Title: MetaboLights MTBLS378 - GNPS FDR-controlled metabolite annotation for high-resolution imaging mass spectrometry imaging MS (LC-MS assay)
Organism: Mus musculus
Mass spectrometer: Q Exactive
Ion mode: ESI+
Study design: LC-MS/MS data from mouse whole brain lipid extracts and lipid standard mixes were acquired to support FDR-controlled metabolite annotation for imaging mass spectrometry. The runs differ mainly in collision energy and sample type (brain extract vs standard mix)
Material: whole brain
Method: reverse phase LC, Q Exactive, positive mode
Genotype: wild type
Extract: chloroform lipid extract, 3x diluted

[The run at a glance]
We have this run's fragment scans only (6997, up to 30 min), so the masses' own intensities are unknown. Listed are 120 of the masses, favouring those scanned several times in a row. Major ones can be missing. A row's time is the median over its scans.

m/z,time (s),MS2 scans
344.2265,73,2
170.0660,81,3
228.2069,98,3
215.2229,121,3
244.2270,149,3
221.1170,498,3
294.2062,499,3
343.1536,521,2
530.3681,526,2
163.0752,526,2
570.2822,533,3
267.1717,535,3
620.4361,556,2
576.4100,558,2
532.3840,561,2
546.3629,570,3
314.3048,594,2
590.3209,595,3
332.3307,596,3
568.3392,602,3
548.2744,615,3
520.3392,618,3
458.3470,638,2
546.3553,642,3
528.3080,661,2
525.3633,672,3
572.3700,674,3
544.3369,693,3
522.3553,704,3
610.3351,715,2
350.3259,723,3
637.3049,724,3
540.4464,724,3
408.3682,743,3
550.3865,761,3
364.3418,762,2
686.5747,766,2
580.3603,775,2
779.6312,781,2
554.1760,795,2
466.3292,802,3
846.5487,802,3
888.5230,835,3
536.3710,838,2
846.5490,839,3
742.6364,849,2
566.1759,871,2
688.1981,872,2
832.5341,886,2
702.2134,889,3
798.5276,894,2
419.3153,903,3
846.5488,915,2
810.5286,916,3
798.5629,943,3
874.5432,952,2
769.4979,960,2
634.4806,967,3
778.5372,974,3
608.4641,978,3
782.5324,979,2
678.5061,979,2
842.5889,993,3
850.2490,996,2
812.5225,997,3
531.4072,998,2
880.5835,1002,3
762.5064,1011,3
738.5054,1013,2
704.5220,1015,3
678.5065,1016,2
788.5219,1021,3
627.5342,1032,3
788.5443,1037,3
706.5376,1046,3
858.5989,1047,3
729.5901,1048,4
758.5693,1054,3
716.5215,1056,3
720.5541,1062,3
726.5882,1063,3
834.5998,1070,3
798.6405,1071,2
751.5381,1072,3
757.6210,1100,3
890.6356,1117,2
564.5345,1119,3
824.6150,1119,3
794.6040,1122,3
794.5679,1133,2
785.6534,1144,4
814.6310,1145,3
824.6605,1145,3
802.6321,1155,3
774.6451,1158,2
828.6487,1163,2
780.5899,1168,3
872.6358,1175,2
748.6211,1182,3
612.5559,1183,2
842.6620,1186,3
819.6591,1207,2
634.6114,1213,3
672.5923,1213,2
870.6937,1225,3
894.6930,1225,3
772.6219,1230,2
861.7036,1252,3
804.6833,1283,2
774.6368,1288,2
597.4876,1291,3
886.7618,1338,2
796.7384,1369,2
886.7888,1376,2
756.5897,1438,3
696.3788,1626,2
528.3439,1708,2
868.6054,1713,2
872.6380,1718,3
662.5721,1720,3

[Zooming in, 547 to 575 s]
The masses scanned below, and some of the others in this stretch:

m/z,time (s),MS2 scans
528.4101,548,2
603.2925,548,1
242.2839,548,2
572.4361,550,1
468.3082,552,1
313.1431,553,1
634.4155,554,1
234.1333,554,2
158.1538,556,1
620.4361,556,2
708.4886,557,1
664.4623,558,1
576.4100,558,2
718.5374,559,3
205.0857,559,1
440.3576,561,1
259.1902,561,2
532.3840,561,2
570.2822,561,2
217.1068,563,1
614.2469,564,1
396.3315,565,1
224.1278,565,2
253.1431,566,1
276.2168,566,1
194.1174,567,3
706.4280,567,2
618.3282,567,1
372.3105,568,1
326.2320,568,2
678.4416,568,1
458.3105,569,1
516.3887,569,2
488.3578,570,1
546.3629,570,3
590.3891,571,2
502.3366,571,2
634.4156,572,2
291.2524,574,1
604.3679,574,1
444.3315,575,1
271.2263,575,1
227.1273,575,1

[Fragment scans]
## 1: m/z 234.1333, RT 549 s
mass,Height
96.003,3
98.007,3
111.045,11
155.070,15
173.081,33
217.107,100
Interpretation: The ion is C10H20NO5+.

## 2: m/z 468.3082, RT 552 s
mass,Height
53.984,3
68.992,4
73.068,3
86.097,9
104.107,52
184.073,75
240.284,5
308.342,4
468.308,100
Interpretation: Fragments are those of a lysophosphatidylcholine. Mass fits LPC 14:0, C22H46NO7P, as [M+H]+.
Annotated peaks: 86.097 = C5H12N+; 104.107 = C5H14NO+; 468.308 = C22H47NO7P+ precursor

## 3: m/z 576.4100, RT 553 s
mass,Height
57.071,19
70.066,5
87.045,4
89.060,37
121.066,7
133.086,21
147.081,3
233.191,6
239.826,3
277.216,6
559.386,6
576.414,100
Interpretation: The ion is C30H58NO9+. Confidence 1.00.
Annotated peaks: 57.071 = C4H9+; 87.045 = C4H7O2+; 89.060 = C4H9O2+; 121.066 = C8H9O+; 133.086 = C6H13O3+; 147.081 = C10H11O+; 233.191 = C16H25O+; 277.216 = C18H29O2+; 559.386 = C30H55O9+ (NH3 lost); 576.414 = C30H58NO9+ precursor

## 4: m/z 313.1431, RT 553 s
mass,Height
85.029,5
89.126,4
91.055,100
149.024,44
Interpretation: [M+H]+ of C19H20O4; probably Benzyl butyl phthalate, CCCCOC(=O)c1ccccc1C(=O)OCc1ccccc1 or a near isomer. Confidence 0.90. Likely class: Benzene and substituted derivatives.
Annotated peaks: 85.029 = C4H5O2+; 91.055 = C7H7+; 149.024 = C8H5O3+

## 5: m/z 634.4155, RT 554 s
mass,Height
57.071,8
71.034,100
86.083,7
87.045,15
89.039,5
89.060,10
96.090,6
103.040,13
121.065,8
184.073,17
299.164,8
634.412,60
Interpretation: Fragments with one fitting formula: 103.040 C4H7O3+, 89.060 C4H9O2+, 89.039 C7H5+, 87.045 C4H7O2+, 57.071 C4H9+. Formula: undetermined. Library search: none.

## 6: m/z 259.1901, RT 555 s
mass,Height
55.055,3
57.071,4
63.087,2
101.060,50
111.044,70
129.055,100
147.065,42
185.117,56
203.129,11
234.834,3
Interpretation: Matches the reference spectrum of dibutyladipate. Formula C14H26O4, ion [M+H]+, structure C(CC)COC(=O)CCCCC(=O)OCCCC. Class: Lipids and lipid-like molecules / Fatty Acyls.
Annotated peaks: 101.060 = C5H9O2+ from *C(=O)OCCCC; 111.044 = C6H7O2+; 129.055 = C6H9O3+; 147.065 = C6H11O4+; 185.117 = C10H17O3+ from *C(=O)CCCCC(=O)OCCCC; 203.129 = C10H19O4+ from *OC(=O)CCCCC(=O)OCCCC

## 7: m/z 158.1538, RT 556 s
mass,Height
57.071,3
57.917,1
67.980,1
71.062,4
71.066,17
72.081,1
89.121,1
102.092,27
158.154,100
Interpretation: The ion is C9H20NO+. Confidence 0.99.
Annotated peaks: 57.071 = C4H9+; 72.081 = C4H10N+ (C5H10O lost); 102.092 = C5H12NO+ (C4H8 lost); 158.154 = C9H20NO+ precursor

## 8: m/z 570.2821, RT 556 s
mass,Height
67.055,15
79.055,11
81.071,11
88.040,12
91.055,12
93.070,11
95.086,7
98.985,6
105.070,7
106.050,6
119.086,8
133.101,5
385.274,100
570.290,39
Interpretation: C28H44NO9P, [M+H]+: LPS 22:6 or an isomer (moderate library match). Class: lysophosphatidylserine.
Annotated peaks: 91.055 = C7H7+; 93.070 = C7H9+; 95.086 = C7H11+; 98.985 = H4O4P+; 105.070 = C8H9+; 106.050 = C3H8NO3+; 119.086 = C9H11+; 133.101 = C10H13+; 570.290 = C28H45NO9P+ precursor

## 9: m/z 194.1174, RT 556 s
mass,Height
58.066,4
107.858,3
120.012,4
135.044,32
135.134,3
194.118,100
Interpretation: Likely formula C11H15NO2 ([M+H]+, ion C11H16NO2+). Confidence 0.91.
Annotated peaks: 58.066 = C3H8N+; 135.044 = C8H7O2+ (C3H9N lost); 194.118 = C11H16NO2+ precursor
Possible structures for C11H15NO2 [M+H]+ (probability): 1,3-Benzodioxolylbutanamine, CCC(N)Cc1ccc2c(c1)OCO2, p=10%; CNC(C)Cc1cccc(C(=O)O)c1 (in silico), p=7%; something else, p=83%

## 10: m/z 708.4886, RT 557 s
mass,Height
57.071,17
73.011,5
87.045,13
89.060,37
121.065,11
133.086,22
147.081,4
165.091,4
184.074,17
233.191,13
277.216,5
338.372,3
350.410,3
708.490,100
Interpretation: Fragments with one fitting formula: 121.065 C8H9O+, 89.060 C4H9O2+, 87.045 C4H7O2+. Commonly read as 89.060 (polyethylene glycol unit), though other structures fit. Formula: undetermined. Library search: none.

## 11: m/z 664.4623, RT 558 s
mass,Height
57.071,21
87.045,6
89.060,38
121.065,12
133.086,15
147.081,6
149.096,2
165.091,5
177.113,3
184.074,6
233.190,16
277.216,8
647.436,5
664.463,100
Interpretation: Likely formula C34H62O11 ([M+NH4]+, ion C34H66NO11+). Confidence 0.97.
Annotated peaks: 57.071 = C4H9+; 87.045 = C4H7O2+; 89.060 = C4H9O2+; 121.065 = C8H9O+; 133.086 = C6H13O3+; 147.081 = C10H11O+; 149.096 = C10H13O+; 165.091 = C10H13O2+; 177.113 = C8H17O4+; 233.190 = C16H25O+; 664.463 = C34H66NO11+ precursor
Possible structures for C34H62O11 [M+NH4]+ (probability): Oxtoxynol-10, CC(C)(C)CC(C)(C)c1ccc(OCCOCCOCCOCCOCCOCCOCCOCCOCCOCCO)cc1, p=48%; CCCCCCCCc1ccc(OCCOCCOCCOCCOCCOCCOCCOCCOCCOCCO)cc1, p=10%; something else, p=42%

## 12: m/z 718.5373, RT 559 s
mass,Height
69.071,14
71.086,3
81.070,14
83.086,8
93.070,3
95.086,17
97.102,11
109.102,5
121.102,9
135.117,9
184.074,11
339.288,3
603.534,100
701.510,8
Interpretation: The ion is C39H77NO8P+.

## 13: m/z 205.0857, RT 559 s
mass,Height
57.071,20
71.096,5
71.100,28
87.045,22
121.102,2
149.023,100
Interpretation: [M+H-H2O]+ of C12H14O4; probably Monobutyl phthalate, CCCCOC(=O)c1ccccc1C(=O)O or a near isomer. Confidence 0.81.
Annotated peaks: 57.071 = C4H9+; 87.045 = C4H7O2+; 149.023 = C8H5O3+ (C4H8 lost)
Possible structures for C12H14O4 [M+H-H2O]+ (probability): Monobutyl phthalate, CCCCOC(=O)c1ccccc1C(=O)O, p=32%; something else, p=68%

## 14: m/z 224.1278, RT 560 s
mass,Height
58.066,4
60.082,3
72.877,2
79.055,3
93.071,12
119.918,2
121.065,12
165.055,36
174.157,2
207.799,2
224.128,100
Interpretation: The ion is C12H18NO3+. Confidence 1.00.
Annotated peaks: 58.066 = C3H8N+; 60.082 = C3H10N+; 79.055 = C6H7+; 93.071 = C7H9+; 121.065 = C8H9O+; 165.055 = C9H9O3+ (C3H9N lost); 224.128 = C12H18NO3+ precursor

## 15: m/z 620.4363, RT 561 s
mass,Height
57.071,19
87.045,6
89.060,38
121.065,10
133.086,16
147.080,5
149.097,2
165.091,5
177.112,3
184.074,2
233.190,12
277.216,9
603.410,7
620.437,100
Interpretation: Level 3: related to the [M+NH4]+ ion of Nonoxynol-9, CCCCCCCCCc1ccc(OCCOCCOCCOCCOCCOCCOCCOCCOCCO)cc1, with -CH2 (-14.0157 Da). 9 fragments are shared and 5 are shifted. Likely C32H58O10, observed as [M+NH4]+. Suggests one CH2 fewer (demethylated form or lower homolog). The link is tentative.
Annotated peaks: 57.071 = C4H9+; 87.045 = C4H7O2+; 89.060 = C4H9O2+; 121.065 = C8H9O+; 133.086 = C6H13O3+; 147.080 = C10H11O+; 149.097 = C10H13O+; 165.091 = C10H13O2+; 177.112 = C8H17O4+; 620.437 = C32H62NO10+ precursor

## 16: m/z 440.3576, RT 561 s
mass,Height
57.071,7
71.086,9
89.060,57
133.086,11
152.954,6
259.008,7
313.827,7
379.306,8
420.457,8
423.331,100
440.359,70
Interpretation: Fragments with one fitting formula: 89.060 C4H9O2+, 71.086 C5H11+, 57.071 C4H9+. Commonly read as 89.060 (polyethylene glycol unit), though other structures fit. Formula: undetermined. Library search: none.

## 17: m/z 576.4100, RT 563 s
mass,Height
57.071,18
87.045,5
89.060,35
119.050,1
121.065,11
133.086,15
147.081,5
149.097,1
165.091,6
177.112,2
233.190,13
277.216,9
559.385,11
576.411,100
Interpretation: Tentatively Anapoe-X-114, CC(C)(C)CC(C)(C)c1ccc(OCCOCCOCCOCCOCCOCCOCCOCCO)cc1 (C30H54O9, [M+NH4]+). Confidence 0.53.
Annotated peaks: 57.071 = C4H9+; 87.045 = C4H7O2+; 89.060 = C4H9O2+; 121.065 = C8H9O+; 133.086 = C6H13O3+; 147.081 = C10H11O+; 165.091 = C10H13O2+; 177.112 = C8H17O4+; 233.190 = C16H25O+; 559.385 = C30H55O9+ (NH3 lost); 576.411 = C30H58NO9+ precursor
Possible structures for C30H54O9 [M+NH4]+ (probability): Anapoe-X-114, CC(C)(C)CC(C)(C)c1ccc(OCCOCCOCCOCCOCCOCCOCCOCCO)cc1, p=53%; CCCCCCCCc1ccc(OCCOCCOCCOCCOCCOCCOCCOCCO)cc1, p=11%; something else, p=36%

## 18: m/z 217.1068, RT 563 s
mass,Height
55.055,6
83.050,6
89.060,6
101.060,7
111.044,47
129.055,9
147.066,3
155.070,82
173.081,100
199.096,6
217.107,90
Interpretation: The ion is C10H17O5+. Confidence 0.99.
Annotated peaks: 55.055 = C4H7+; 83.050 = C5H7O+; 89.060 = C4H9O2+; 101.060 = C5H9O2+; 111.044 = C6H7O2+; 129.055 = C6H9O3+ (C4H8O2 lost); 155.070 = C8H11O3+ (C2H6O2 lost); 173.081 = C8H13O4+ (C2H4O lost); 217.107 = C10H17O5+ precursor

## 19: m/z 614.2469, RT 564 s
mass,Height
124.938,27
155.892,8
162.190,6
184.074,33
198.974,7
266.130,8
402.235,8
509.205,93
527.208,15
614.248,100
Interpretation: Elutes with scan 8, and the two masses fit one molecule, C28H44NO9P, as [M+H]+ there and [M+2Na-H]+ here. Without that clue: Candidate ion formulas, none certain: C32H37N3NaO8+, score 0.16. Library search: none.

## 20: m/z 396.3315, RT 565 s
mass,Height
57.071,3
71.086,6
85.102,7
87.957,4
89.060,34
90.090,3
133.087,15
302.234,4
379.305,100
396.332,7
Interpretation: Likely formula C20H42O6 ([M+NH4]+, ion C20H46NO6+). Confidence 0.93. Likely class: Organooxygen compounds.
Annotated peaks: 71.086 = C5H11+; 85.102 = C6H13+; 89.060 = C4H9O2+; 133.087 = C6H13O3+; 379.305 = C20H43O6+ (NH3 lost); 396.332 = C20H46NO6+ precursor
Possible structures for C20H42O6 [M+NH4]+ (probability): 2-[2-[2-[2-(2-decoxyethoxy)ethoxy]ethoxy]ethoxy]ethanol, CCCCCCCCCCOCCOCCOCCOCCOCCO, p=35%; CC(C)CCCCCCCOCCOCCOCCOCCOCCO, p=11%; CCCCCCC(C)CCOCCOCCOCCOCCOCCO, p=5%; CCCCC(C)CCCCOCCOCCOCCOCCOCCO, p=5%; CCCCCCCC(C)COCCOCCOCCOCCOCCO, p=5%; something else, p=39%

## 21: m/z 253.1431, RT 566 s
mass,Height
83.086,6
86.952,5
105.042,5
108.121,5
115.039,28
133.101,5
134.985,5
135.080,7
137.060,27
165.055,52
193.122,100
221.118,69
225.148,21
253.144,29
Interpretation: Likely formula C14H20O4 ([M+H]+, ion C14H21O4+). Confidence 0.95.
Annotated peaks: 83.086 = C6H11+; 115.039 = C5H7O3+; 133.101 = C10H13+; 135.080 = C9H11O+; 137.060 = C8H9O2+; 165.055 = C9H9O3+ (C5H12O lost); 193.122 = C12H17O2+ (C2H4O2 lost); 221.118 = C13H17O3+ (CH4O lost); 253.144 = C14H21O4+ precursor
Possible structures for C14H20O4 [M+H]+ (probability): COC(=O)CCC(=O)C1=C(C)C(=O)CCC1(C)C (in silico), p=9%; COC(=O)C1(C)CC2C(=O)CC1(C)C(=O)C2(C)C, p=7%; something else, p=84%

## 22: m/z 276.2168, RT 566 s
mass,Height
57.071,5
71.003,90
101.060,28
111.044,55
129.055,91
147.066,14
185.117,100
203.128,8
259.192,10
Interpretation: Elutes with scan 6, and the two masses fit one molecule, C14H26O4, as [M+H]+ there and [M+NH4]+ here. The ion is then C14H30NO4+.

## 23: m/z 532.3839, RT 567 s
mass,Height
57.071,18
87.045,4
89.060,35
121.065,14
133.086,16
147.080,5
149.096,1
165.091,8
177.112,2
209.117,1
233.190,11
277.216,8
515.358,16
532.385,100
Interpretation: [M+NH4]+ of C28H50O8, probably CC(C)(C)CC(C)(C)c1ccc(OCCOCCOCCOCCOCCOCCOCCO)cc1. Confidence 0.77. Likely class: Benzene and substituted derivatives.
Annotated peaks: 57.071 = C4H9+ from *C(C)(C)C; 87.045 = C4H7O2+; 121.065 = C8H9O+; 147.080 = C10H11O+; 165.091 = C10H13O2+; 233.190 = C16H25O+ from *CCOc1ccc(C(C)(C)CC(C)(C)C)cc1; 277.216 = C18H29O2+ from *CCOCCOc1ccc(C(C)(C)CC(C)(C)C)cc1; 515.358 = C28H51O8+ (NH3 lost); 532.385 = C28H54NO8+ precursor
Possible structures for C28H50O8 [M+NH4]+ (probability): CC(C)(C)CC(C)(C)c1ccc(OCCOCCOCCOCCOCCOCCOCCO)cc1, p=77%; something else, p=23%

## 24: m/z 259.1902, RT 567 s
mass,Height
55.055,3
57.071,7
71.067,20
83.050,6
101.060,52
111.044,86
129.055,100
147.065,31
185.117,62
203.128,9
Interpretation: Level 2: dibutyladipate | C14H26O4 | [M+H]+ | CCCCOC(=O)CCCCC(=O)OCCCC. Compound class: Lipids and lipid-like molecules > Fatty Acyls.
Annotated peaks: 83.050 = C5H7O+; 101.060 = C5H9O2+ from *C(=O)OCCCC; 111.044 = C6H7O2+; 129.055 = C6H9O3+; 147.065 = C6H11O4+; 185.117 = C10H17O3+ from *C(=O)CCCCC(=O)OCCCC; 203.128 = C10H19O4+ from *OC(=O)CCCCC(=O)OCCCC

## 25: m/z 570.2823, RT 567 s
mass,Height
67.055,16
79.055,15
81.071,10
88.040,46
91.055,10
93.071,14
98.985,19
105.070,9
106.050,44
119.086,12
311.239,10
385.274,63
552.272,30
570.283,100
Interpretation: C28H44NO9P, [M+H]+: LPS 22:6 or an isomer (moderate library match). Compound class: lysophosphatidylserine.
Annotated peaks: 91.055 = C7H7+; 93.071 = C7H9+; 98.985 = H4O4P+; 105.070 = C8H9+; 106.050 = C3H8NO3+; 119.086 = C9H11+; 311.239 = C22H31O+; 570.283 = C28H45NO9P+ precursor

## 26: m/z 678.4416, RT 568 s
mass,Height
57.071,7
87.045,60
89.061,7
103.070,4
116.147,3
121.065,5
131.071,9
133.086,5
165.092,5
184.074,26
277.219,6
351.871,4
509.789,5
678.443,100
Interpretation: Fragments with one fitting formula: 131.071 C6H11O3+, 121.065 C8H9O+, 89.061 C4H9O2+, 87.045 C4H7O2+. Formula: undetermined. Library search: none.

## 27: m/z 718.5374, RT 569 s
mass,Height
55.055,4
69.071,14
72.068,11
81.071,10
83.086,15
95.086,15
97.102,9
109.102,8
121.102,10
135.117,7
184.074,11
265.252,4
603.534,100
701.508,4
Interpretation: The ion is C39H77NO8P+.

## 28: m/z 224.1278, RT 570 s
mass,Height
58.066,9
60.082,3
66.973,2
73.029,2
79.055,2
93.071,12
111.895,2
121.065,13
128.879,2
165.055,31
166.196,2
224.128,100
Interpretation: The ion is C12H18NO3+. Confidence 1.00.
Annotated peaks: 58.066 = C3H8N+; 60.082 = C3H10N+; 73.029 = C3H5O2+; 79.055 = C6H7+; 93.071 = C7H9+; 121.065 = C8H9O+; 165.055 = C9H9O3+ (C3H9N lost); 224.128 = C12H18NO3+ precursor

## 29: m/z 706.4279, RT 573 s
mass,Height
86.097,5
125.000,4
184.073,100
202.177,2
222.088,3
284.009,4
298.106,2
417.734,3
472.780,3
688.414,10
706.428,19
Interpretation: Ion formula probably C35H65NO11P+.
Annotated peaks: 86.097 = C5H12N+; 706.428 = C35H65NO11P+ precursor

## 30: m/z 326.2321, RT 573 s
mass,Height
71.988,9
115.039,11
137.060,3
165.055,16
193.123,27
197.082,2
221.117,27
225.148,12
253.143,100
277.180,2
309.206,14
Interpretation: The ion is C18H32NO4+. Confidence 0.99.
Annotated peaks: 115.039 = C5H7O3+; 165.055 = C9H9O3+; 193.123 = C12H17O2+; 253.143 = C14H21O4+ (C4H11N lost); 309.206 = C18H29O4+ (NH3 lost)

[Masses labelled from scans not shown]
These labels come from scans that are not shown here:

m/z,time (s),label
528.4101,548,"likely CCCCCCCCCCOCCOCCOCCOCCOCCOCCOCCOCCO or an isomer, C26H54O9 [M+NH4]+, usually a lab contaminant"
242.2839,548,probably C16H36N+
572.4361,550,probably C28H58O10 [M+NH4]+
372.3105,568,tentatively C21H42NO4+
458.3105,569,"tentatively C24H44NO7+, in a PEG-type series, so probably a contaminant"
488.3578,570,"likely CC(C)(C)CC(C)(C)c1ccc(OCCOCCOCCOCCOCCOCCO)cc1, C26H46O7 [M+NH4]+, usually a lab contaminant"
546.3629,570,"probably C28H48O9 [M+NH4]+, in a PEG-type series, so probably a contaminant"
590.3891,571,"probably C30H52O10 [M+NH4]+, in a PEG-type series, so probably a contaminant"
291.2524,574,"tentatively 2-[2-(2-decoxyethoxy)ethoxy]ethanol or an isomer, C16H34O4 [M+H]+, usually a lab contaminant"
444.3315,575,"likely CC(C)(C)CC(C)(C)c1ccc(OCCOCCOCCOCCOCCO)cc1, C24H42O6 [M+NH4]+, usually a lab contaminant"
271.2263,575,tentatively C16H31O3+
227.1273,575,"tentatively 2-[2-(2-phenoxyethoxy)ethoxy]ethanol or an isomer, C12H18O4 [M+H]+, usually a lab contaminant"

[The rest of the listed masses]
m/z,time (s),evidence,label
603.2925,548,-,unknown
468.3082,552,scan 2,"LPC 14:0, C22H46NO7P [M+H]+"
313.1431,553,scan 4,"likely Benzyl butyl phthalate or an isomer, C19H20O4 [M+H]+, usually a lab contaminant"
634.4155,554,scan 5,unknown
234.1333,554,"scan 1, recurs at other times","probably C10H20NO5+ (perhaps background, or a peak's tail)"
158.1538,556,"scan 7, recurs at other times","C9H20NO+ (perhaps background, or a peak's tail)"
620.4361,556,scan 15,"probably C32H58O10 [M+NH4]+, in a PEG-type series, so probably a contaminant"
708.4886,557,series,"probably a PEG-type polymer or detergent, in a series with steps of C2H4O"
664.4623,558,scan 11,"probably C34H62O11 [M+NH4]+, in a PEG-type series, so probably a contaminant"
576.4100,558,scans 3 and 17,"tentatively Anapoe-X-114, C30H54O9 [M+NH4]+, usually a lab contaminant"
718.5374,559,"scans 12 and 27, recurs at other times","probably C39H77NO8P+ (perhaps background, or a peak's tail)"
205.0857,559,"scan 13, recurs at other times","likely Monobutyl phthalate or an isomer, C12H14O4 [M+H-H2O]+, usually a lab contaminant (perhaps background, or a peak's tail)"
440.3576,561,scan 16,unknown
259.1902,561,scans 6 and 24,"putatively dibutyladipate, C14H26O4 [M+H]+, usually a lab contaminant"
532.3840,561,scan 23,"likely CC(C)(C)CC(C)(C)c1ccc(OCCOCCOCCOCCOCCOCCOCCO)cc1, C28H50O8 [M+NH4]+, usually a lab contaminant"
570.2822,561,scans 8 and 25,"tentatively LPS 22:6 or an isomer, C28H44NO9P [M+H]+"
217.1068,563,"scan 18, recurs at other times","C10H17O5+ (perhaps background, or a peak's tail)"
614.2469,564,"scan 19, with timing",probably [M+2Na-H]+ of the molecule that gives 570.2822 (tentatively LPS 22:6 or an isomer)
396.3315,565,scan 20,probably C20H42O6 [M+NH4]+
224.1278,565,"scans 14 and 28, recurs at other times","C12H18NO3+ (perhaps background, or a peak's tail)"
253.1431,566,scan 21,probably C14H20O4 [M+H]+
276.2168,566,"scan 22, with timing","probably [M+NH4]+ of the molecule that gives 259.1902 (putatively dibutyladipate), usually a lab contaminant"
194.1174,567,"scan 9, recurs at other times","probably C11H15NO2 [M+H]+ (perhaps background, or a peak's tail)"
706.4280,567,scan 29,tentatively C35H65NO11P+
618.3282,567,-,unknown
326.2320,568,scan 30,C18H32NO4+
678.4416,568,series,"probably a PEG-type polymer or detergent, in a series with steps of C2H4O"
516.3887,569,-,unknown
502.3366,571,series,"probably a PEG-type polymer or detergent, in a series with steps of C2H4O"
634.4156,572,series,"probably a PEG-type polymer or detergent, in a series with steps of C2H4O"
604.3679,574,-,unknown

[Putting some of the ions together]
- At 561 s, 2 masses probably come from one molecule, putatively dibutyladipate (C14H26O4), usually a lab contaminant: 259.1902 [M+H]+ and 276.2168 [M+NH4]+.
- At 561 s, 2 masses probably come from one molecule, tentatively LPS 22:6 or an isomer (C28H44NO9P): 570.2822 [M+H]+ and 614.2469 [M+2Na-H]+.